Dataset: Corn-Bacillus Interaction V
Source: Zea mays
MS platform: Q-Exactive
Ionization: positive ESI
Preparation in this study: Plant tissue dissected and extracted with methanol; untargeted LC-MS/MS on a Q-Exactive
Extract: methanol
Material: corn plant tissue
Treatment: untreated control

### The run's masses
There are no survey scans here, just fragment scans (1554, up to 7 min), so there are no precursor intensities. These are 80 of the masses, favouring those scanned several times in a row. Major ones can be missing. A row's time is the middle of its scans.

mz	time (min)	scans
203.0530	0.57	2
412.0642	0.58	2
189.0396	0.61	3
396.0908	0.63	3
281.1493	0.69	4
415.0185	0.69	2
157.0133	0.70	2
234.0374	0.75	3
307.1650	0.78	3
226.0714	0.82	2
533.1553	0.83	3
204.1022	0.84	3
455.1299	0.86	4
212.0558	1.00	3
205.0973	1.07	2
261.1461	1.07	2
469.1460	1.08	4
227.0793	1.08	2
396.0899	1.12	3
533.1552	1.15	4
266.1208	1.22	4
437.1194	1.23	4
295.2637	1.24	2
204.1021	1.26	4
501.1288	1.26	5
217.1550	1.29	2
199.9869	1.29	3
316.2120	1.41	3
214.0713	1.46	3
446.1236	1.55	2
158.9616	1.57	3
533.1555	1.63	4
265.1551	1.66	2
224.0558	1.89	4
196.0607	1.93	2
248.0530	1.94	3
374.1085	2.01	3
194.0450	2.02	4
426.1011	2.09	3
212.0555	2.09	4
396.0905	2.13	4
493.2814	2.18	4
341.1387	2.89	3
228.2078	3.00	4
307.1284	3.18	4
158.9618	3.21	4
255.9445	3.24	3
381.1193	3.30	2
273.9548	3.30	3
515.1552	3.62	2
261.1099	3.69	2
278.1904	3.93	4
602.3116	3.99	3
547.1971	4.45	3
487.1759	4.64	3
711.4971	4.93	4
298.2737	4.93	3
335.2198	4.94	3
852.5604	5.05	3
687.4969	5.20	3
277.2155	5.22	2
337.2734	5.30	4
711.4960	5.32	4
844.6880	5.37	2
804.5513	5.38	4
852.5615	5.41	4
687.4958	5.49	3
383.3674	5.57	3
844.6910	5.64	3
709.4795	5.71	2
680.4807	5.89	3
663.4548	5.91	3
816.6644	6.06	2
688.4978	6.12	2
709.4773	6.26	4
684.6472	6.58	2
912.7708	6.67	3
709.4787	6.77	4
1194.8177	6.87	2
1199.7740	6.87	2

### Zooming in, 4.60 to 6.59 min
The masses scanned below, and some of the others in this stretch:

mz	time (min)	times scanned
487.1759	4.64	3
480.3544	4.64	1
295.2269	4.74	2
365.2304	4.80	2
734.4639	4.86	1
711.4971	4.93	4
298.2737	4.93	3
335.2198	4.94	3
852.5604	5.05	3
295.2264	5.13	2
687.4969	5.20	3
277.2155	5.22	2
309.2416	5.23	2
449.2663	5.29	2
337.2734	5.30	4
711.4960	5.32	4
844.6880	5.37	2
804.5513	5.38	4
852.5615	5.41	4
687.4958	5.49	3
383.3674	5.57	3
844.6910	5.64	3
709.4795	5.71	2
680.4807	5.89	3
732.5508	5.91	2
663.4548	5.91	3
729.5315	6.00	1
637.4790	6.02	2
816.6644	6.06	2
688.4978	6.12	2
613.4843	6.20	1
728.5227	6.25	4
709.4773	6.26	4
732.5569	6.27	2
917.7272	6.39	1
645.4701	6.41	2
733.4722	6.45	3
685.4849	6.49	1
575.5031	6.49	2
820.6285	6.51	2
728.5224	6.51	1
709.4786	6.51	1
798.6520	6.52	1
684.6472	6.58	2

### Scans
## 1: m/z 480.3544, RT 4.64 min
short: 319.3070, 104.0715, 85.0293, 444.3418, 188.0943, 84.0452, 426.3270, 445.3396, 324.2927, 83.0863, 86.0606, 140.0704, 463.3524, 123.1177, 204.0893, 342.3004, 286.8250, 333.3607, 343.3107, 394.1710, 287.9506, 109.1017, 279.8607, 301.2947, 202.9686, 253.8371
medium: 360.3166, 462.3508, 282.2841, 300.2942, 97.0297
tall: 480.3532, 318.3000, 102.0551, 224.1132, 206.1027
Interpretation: Likely formula C24H49NO8 ([M+H]+, ion C24H50NO8+). This scan alone may not settle the call. (p = 0.91).
Fragment ions: 480.3532: precursor | 342.3004: C20H40NO3+ | 318.3000: C18H40NO3+ | 224.1132: C8H18NO6+ | 206.1027: C8H16NO5+ | 140.0704: C7H10NO2+ | 123.1177: C9H15+ | 109.1017: C8H13+ | 104.0715: C4H10NO2+ | 102.0551: C4H8NO2+ | 86.0606: C4H8NO+ | 85.0293: C4H5O2+ | 84.0452: C4H6NO+ | 83.0863: C6H11+

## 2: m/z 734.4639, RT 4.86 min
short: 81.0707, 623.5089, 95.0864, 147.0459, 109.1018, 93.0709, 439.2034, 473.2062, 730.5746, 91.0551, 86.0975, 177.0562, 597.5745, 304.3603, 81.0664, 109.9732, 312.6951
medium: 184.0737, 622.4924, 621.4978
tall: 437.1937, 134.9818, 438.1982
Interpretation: Fragments with one fitting formula: 95.0864 C7H11+, 81.0707 C6H9+.

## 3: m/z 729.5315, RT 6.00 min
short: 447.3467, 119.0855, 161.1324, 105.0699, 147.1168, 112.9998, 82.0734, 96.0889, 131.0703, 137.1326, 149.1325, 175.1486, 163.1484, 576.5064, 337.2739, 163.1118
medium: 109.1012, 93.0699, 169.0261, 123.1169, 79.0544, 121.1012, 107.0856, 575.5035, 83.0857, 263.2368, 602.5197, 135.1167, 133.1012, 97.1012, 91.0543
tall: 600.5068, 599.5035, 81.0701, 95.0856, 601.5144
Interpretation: Fragments with one fitting formula: 163.1484 C12H19+, 161.1324 C12H17+, 149.1325 C11H17+, 147.1168 C11H15+, 137.1326 C10H17+, 135.1167 C10H15+, 133.1012 C10H13+, 123.1169 C9H15+, 121.1012 C9H13+, 119.0855 C9H11+, 109.1012 C8H13+, 107.0856 C8H11+, 105.0699 C8H9+, 97.1012 C7H13+, 95.0856 C7H11+, 93.0699 C7H9+, 91.0543 C7H7+, 83.0857 C6H11+, 81.0701 C6H9+, 79.0544 C6H7+.

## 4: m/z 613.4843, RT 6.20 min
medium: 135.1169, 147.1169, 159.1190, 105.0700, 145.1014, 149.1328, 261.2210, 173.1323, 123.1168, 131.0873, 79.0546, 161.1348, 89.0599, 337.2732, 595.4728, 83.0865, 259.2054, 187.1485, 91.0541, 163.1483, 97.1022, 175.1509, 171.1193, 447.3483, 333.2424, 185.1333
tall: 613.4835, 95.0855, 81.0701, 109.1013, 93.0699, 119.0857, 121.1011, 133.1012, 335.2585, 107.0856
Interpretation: Likely formula C39H64O5 ([M+H]+, ion C39H65O5+). (p = 0.95). Likely class: Glycerolipids.
Fragment ions: 613.4835: precursor | 595.4728: C39H63O4+ | 447.3483: C28H47O4+ | 337.2732: C21H37O3+ | 335.2585: C21H35O3+ | 333.2424: C21H33O3+ | 261.2210: C18H29O+ | 259.2054: C18H27O+ | 187.1485: C14H19+ | 185.1333: C14H17+ | 173.1323: C13H17+ | 163.1483: C12H19+ | 149.1328: C11H17+ | 147.1169: C11H15+ | 145.1014: C11H13+ | 135.1169: C10H15+ | 133.1012: C10H13+ | 123.1168: C9H15+ | 121.1011: C9H13+ | 119.0857: C9H11+ | 109.1013: C8H13+ | 107.0856: C8H11+ | 105.0700: C8H9+ | 97.1022: C7H13+ | 95.0855: C7H11+ | 93.0699: C7H9+ | 91.0541: C7H7+ | 83.0865: C6H11+ | 81.0701: C6H9+ | 79.0546: C6H7+

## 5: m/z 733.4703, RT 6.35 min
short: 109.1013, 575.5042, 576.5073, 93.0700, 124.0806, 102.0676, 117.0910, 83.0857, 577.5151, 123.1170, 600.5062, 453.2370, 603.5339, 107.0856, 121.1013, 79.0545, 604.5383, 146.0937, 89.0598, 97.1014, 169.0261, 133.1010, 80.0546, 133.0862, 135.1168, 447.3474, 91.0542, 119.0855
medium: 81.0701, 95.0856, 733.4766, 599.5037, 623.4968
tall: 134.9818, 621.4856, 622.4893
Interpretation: Fragments with one fitting formula: 123.1170 C9H15+, 121.1013 C9H13+, 109.1013 C8H13+, 107.0856 C8H11+, 95.0856 C7H11+, 93.0700 C7H9+, 83.0857 C6H11+, 81.0701 C6H9+.

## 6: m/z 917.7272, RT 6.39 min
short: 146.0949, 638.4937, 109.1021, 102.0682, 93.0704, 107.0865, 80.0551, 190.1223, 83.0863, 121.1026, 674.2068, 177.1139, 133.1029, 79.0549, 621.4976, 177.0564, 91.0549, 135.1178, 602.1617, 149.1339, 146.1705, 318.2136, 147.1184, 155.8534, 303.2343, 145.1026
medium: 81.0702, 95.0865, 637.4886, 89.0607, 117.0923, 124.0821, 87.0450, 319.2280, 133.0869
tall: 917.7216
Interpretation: Ion formula probably C57H98NaO7+. This scan alone may not settle the call. (p = 0.70).
Fragment ions: 917.7216: precursor | 319.2280: C20H31O3+ | 135.1178: C10H15+ | 109.1021: C8H13+ | 107.0865: C8H11+ | 95.0865: C7H11+ | 93.0704: C7H9+ | 91.0549: C7H7+ | 87.0450: C4H7O2+ | 83.0863: C6H11+ | 81.0702: C6H9+ | 79.0549: C6H7+

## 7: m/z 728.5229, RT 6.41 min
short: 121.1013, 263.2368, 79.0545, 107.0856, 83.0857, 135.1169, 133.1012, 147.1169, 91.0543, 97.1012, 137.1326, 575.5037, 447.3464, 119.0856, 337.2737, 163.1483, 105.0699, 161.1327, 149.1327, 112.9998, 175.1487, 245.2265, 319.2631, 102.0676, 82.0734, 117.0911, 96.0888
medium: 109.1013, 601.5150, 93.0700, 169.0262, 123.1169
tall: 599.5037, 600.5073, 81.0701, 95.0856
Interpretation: [M+NH4]+ of C40H71O8P; probably CCCCCC=CCC=CCCCCCCCC(=O)OCC(COP(=O)(O)OC)OC(=O)CCCCCCCC=CCC=CCCCCC or a near isomer. (p = 0.72).
Fragment ions: 599.5037: C39H67O4+ | 575.5037: C37H67O4+ | 447.3464: C28H47O4+ | 337.2737: C21H37O3+ | 263.2368: C18H31O+ | 169.0262: C4H10O5P+ | 163.1483: C12H19+ | 161.1327: C12H17+ | 149.1327: C11H17+ | 147.1169: C11H15+ | 137.1326: C10H17+ | 135.1169: C10H15+ | 133.1012: C10H13+ | 123.1169: C9H15+ | 121.1013: C9H13+ | 119.0856: C9H11+ | 112.9998: CH6O4P+ | 109.1013: C8H13+ | 107.0856: C8H11+ | 105.0699: C8H9+ | 97.1012: C7H13+ | 95.0856: C7H11+ | 93.0700: C7H9+ | 91.0543: C7H7+ | 83.0857: C6H11+ | 81.0701: C6H9+ | 79.0545: C6H7+

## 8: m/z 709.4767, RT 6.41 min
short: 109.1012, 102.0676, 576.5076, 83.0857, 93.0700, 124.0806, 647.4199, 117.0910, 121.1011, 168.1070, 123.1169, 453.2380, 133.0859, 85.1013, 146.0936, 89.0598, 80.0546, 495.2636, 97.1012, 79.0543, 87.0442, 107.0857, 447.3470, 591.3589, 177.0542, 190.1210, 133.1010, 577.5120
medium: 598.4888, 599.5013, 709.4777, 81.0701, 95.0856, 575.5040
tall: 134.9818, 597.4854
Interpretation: Likely formula C38H71O8P ([M+Na]+, ion C38H71NaO8P+). (p = 0.99). Likely class: Glycerophospholipids.
Structure candidates for C38H71O8P [M+Na]+, most likely first: CCCCCC=CCC=CCCCCCCCC(=O)OC(COC(=O)CCCCCCCCCCCCCCC)COP(=O)(O)OC, p=0.21 | CCCC=CCC=CCCCCCCCC(=O)OC(COC(=O)CCCCCCCCCCCCCCCCC)COP(=O)(O)OC, p=0.04 | CCCCCC=CCC=CCCCCCCCCCC(=O)OC(COC(=O)CCCCCCCCCCCCC)COP(=O)(O)OC, p=0.03 | CCCCCCC=CCC=CCCCCCCCC(=O)OC(COC(=O)CCCCCCCCCCCCCC)COP(=O)(O)OC, p=0.03 | not listed, p=0.69
Fragment ions: 709.4777: precursor | 599.5013: C37H68NaO4+ | 453.2380: C22H39NaO6P+ | 134.9818: CH5NaO4P+ | 123.1169: C9H15+ | 121.1011: C9H13+ | 117.0910: C6H13O2+ | 109.1012: C8H13+ | 95.0856: C7H11+ | 93.0700: C7H9+ | 85.1013: C6H13+ | 83.0857: C6H11+ | 81.0701: C6H9+

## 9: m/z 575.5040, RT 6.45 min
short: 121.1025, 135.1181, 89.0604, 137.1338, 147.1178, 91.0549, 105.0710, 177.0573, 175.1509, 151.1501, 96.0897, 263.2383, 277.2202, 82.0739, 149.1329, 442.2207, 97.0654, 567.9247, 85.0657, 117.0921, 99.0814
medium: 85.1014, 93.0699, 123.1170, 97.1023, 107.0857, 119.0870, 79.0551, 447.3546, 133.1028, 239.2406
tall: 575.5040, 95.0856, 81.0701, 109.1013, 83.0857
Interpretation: Ion formula probably C37H67O4+. The call may need more than this one scan. (p = 0.69).
Fragment ions: 575.5040: precursor | 147.1178: C11H15+ | 123.1170: C9H15+ | 109.1013: C8H13+ | 107.0857: C8H11+ | 105.0710: C8H9+ | 95.0856: C7H11+ | 93.0699: C7H9+ | 91.0549: C7H7+ | 85.1014: C6H13+ | 83.0857: C6H11+ | 81.0701: C6H9+ | 79.0551: C6H7+

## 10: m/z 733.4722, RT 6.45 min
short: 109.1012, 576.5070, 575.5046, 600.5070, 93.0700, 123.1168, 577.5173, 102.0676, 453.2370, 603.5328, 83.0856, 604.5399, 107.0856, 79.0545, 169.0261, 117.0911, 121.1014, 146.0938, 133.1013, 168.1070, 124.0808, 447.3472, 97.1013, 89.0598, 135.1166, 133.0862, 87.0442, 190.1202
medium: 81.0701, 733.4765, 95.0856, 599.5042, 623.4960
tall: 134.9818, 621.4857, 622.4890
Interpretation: Fragments with one fitting formula: 123.1168 C9H15+, 109.1012 C8H13+, 107.0856 C8H11+, 95.0856 C7H11+, 93.0700 C7H9+, 83.0856 C6H11+, 81.0701 C6H9+.

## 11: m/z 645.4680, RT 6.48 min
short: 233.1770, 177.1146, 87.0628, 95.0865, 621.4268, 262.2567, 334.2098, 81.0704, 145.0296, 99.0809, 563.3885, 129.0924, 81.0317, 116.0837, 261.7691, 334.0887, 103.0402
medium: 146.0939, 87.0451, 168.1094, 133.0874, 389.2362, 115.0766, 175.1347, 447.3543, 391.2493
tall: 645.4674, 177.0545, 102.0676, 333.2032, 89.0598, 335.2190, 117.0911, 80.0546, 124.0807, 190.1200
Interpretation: Ion formula probably C37H66NaO7+. This scan alone may not settle the call. (p = 0.84).
Structure candidates for C37H66O7 [M+Na]+, most likely first: Bullatacin, CCCCCCCCCCC(O)C1CCC(C2CCC(C(O)CCCCCCCCCCC(O)CC3=CC(C)OC3=O)O2)O1, p=0.18 | Squamocin, CCCCCCC(O)CCCC(O)C1CCC(C2CCC(C(O)CCCCCCCCCCCCC3=CC(C)OC3=O)O2)O1, p=0.05 | Squamostatin-D, CCCCCCCCCCC(O)C1CCC(C(O)CCC(O)C2CCC(CCCCCCCCCC3=CC(C)OC3=O)O2)O1, p=0.04 | not listed, p=0.73
Fragment ions: 645.4674: precursor | 391.2493: C23H35O5+ | 335.2190: C18H32NaO4+ | 333.2032: C18H30NaO4+ | 177.0545: C10H9O3+ | 117.0911: C6H13O2+ | 99.0809: C6H11O+ | 95.0865: C7H11+ | 87.0451: C4H7O2+ | 81.0704: C6H9+ | 81.0317: C3H6NaO+

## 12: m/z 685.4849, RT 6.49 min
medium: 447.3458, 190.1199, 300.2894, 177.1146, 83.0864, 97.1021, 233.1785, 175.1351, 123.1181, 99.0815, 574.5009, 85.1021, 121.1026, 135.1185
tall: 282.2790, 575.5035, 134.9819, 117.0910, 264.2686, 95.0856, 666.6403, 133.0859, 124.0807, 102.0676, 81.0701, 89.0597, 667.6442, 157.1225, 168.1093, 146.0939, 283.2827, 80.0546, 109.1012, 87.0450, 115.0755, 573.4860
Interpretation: Ion formula probably C38H70O8P+. This scan alone may not settle the call. (p = 0.86).
Fragment ions: 575.5035: C37H67O4+ | 573.4860: C37H65O4+ | 447.3458: C28H47O4+ | 157.1225: C9H17O2+ | 117.0910: C6H13O2+ | 115.0755: C6H11O2+ | 109.1012: C8H13+ | 99.0815: C6H11O+ | 97.1021: C7H13+ | 95.0856: C7H11+ | 87.0450: C4H7O2+ | 85.1021: C6H13+ | 83.0864: C6H11+ | 81.0701: C6H9+

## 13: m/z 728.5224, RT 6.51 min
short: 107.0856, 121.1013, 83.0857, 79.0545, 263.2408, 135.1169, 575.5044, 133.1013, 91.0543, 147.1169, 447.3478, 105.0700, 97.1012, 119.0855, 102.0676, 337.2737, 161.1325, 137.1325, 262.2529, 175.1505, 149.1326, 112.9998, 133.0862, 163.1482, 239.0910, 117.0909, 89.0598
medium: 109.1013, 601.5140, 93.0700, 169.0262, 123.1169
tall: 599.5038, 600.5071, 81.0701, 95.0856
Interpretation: [M+NH4]+ of C40H71O8P; probably CCCCCC=CCC=CCCCCCCCC(=O)OCC(COP(=O)(O)OC)OC(=O)CCCCCCCC=CCC=CCCCCC or a near isomer. (p = 0.72).
Fragment ions: 599.5038: C39H67O4+ | 575.5044: C37H67O4+ | 447.3478: C28H47O4+ | 337.2737: C21H37O3+ | 262.2529: C18H32N+ | 169.0262: C4H10O5P+ | 161.1325: C12H17+ | 147.1169: C11H15+ | 137.1325: C10H17+ | 135.1169: C10H15+ | 133.1013: C10H13+ | 123.1169: C9H15+ | 121.1013: C9H13+ | 119.0855: C9H11+ | 109.1013: C8H13+ | 107.0856: C8H11+ | 105.0700: C8H9+ | 97.1012: C7H13+ | 95.0856: C7H11+ | 93.0700: C7H9+ | 91.0543: C7H7+ | 83.0857: C6H11+ | 81.0701: C6H9+ | 79.0545: C6H7+

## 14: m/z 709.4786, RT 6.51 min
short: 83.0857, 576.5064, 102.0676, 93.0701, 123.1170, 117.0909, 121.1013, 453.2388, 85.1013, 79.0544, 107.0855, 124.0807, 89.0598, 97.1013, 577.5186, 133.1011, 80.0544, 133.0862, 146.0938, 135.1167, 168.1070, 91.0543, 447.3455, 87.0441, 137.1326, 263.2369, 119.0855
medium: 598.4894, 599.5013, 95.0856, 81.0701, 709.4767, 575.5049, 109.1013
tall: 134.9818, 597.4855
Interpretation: Likely formula C38H71O8P ([M+Na]+, ion C38H71NaO8P+). (p = 0.99). Likely class: Glycerophospholipids.
Structure candidates for C38H71O8P [M+Na]+, most likely first: CCCCCC=CCC=CCCCCCCCC(=O)OC(COC(=O)CCCCCCCCCCCCCCC)COP(=O)(O)OC, p=0.21 | CCCC=CCC=CCCCCCCCC(=O)OC(COC(=O)CCCCCCCCCCCCCCCCC)COP(=O)(O)OC, p=0.04 | CCCCCC=CCC=CCCCCCCCCCC(=O)OC(COC(=O)CCCCCCCCCCCCC)COP(=O)(O)OC, p=0.03 | CCCCCCC=CCC=CCCCCCCCC(=O)OC(COC(=O)CCCCCCCCCCCCCC)COP(=O)(O)OC, p=0.03 | not listed, p=0.69
Fragment ions: 709.4767: precursor | 599.5013: C37H68NaO4+ | 453.2388: C22H39NaO6P+ | 134.9818: CH5NaO4P+ | 123.1170: C9H15+ | 121.1013: C9H13+ | 117.0909: C6H13O2+ | 109.1013: C8H13+ | 107.0855: C8H11+ | 95.0856: C7H11+ | 93.0701: C7H9+ | 85.1013: C6H13+ | 83.0857: C6H11+ | 81.0701: C6H9+ | 79.0544: C6H7+

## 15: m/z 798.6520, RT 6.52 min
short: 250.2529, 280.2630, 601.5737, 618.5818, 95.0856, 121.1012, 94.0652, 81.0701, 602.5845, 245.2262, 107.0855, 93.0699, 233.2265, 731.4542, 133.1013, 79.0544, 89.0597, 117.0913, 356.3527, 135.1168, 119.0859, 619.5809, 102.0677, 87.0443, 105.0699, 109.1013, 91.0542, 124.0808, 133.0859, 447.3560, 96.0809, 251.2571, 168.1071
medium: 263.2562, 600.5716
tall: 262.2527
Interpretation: A weak lead: HexCer 40:2;O3, C46H87NO9, [M+H]+. (p = 0.50).
Fragment ions: 618.5818: C40H76NO3+ | 602.5845: C40H76NO2+ | 600.5716: C40H74NO2+ | 280.2630: C18H34NO+ | 262.2527: C18H32N+ | 250.2529: C17H32N+ | 245.2262: C18H29+ | 121.1012: C9H13+ | 95.0856: C7H11+ | 94.0652: C6H8N+ | 81.0701: C6H9+

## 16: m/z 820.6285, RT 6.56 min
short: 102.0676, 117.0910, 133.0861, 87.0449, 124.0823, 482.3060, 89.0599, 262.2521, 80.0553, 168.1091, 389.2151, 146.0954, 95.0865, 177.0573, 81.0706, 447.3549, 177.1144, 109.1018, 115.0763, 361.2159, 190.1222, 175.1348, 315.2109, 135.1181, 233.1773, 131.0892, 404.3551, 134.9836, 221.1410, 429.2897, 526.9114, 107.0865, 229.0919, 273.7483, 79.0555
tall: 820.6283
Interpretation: Comes out with scan 15, and together they fit one molecule, C46H87NO9, as [M+H]+ there and [M+Na]+ here. Probably HexCer 40:2;O3, C46H87NO9, as [M+Na]+. This ion alone may not settle the call. (p = 0.87).
Fragment ions: 820.6283: precursor | 482.3060: C24H45NNaO7+ | 429.2897: C26H39NO4+• | 404.3551: C26H46NO2+ | 315.2109: C24H27+ | 233.1773: C15H23NO+• | 229.0919: C7H17O8+ | 190.1222: C12H16NO+ | 177.0573: C13H7N+• | 175.1348: C12H17N+• | 117.0910: C6H13O2+ | 115.0763: C6H11O2+ | 109.1018: C8H13+ | 107.0865: C8H11+ | 95.0865: C7H11+ | 87.0449: C4H7O2+ | 81.0706: C6H9+

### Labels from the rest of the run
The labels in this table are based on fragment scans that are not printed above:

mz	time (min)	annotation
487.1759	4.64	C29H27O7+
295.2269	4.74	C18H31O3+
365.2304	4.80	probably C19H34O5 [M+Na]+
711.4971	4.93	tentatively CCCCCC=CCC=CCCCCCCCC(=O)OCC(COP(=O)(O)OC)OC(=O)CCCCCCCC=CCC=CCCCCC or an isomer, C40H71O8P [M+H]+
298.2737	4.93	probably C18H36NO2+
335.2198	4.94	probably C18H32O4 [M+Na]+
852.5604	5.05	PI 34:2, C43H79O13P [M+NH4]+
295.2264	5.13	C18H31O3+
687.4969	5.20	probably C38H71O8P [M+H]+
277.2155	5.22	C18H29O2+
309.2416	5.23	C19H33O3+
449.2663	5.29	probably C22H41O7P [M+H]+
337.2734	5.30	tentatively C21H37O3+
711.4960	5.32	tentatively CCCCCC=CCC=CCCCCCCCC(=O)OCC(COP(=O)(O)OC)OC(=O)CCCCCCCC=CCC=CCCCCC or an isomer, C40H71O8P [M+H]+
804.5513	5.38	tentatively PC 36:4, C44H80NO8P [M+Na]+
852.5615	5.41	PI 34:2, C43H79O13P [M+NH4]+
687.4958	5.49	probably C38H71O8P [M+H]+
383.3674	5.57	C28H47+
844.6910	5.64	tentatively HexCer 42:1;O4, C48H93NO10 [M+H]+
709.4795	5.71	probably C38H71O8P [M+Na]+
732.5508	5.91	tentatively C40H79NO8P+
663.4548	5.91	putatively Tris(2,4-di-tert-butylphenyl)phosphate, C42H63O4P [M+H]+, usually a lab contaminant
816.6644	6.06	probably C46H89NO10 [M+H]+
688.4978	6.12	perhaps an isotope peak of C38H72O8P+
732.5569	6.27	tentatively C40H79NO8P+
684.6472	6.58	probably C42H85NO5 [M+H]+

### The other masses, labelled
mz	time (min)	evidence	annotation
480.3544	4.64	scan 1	probably C24H49NO8 [M+H]+
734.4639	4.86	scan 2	unknown
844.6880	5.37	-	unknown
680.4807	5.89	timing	probably [M+NH4]+ of the molecule that gives 663.4548 (putatively Tris(2,4-di-tert-butylphenyl)phosphate), usually a lab contaminant
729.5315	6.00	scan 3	unknown
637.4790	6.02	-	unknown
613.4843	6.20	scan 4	probably C39H64O5 [M+H]+
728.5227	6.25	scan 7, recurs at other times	likely CCCCCC=CCC=CCCCCCCCC(=O)OCC(COP(=O)(O)OC)OC(=O)CCCCCCCC=CCC=CCCCCC or an isomer, C40H71O8P [M+NH4]+ (perhaps background, or a peak's tail)
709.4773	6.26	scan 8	probably C38H71O8P [M+Na]+
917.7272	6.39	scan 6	tentatively C57H98NaO7+
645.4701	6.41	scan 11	tentatively C37H66NaO7+
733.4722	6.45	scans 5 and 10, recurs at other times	unknown (perhaps background, or a peak's tail)
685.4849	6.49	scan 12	tentatively C38H70O8P+
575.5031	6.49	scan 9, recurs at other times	tentatively C37H67O4+ (perhaps background, or a peak's tail)
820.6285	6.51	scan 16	likely HexCer 40:2;O3, C46H87NO9 [M+Na]+
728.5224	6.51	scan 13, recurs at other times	likely CCCCCC=CCC=CCCCCCCCC(=O)OCC(COP(=O)(O)OC)OC(=O)CCCCCCCC=CCC=CCCCCC or an isomer, C40H71O8P [M+NH4]+ (perhaps background, or a peak's tail)
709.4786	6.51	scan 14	probably C38H71O8P [M+Na]+
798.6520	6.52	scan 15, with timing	probably [M+H]+ of the molecule that gives 820.6285 (likely HexCer 40:2;O3)

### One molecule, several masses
- At 5.91 min, 2 masses probably come from one molecule, putatively Tris(2,4-di-tert-butylphenyl)phosphate (C42H63O4P), usually a lab contaminant: 663.4548 [M+H]+ and 680.4807 [M+NH4]+.
- At 6.51 min, 2 masses probably come from one molecule, likely HexCer 40:2;O3 (C46H87NO9): 820.6285 [M+Na]+ and 798.6520 [M+H]+.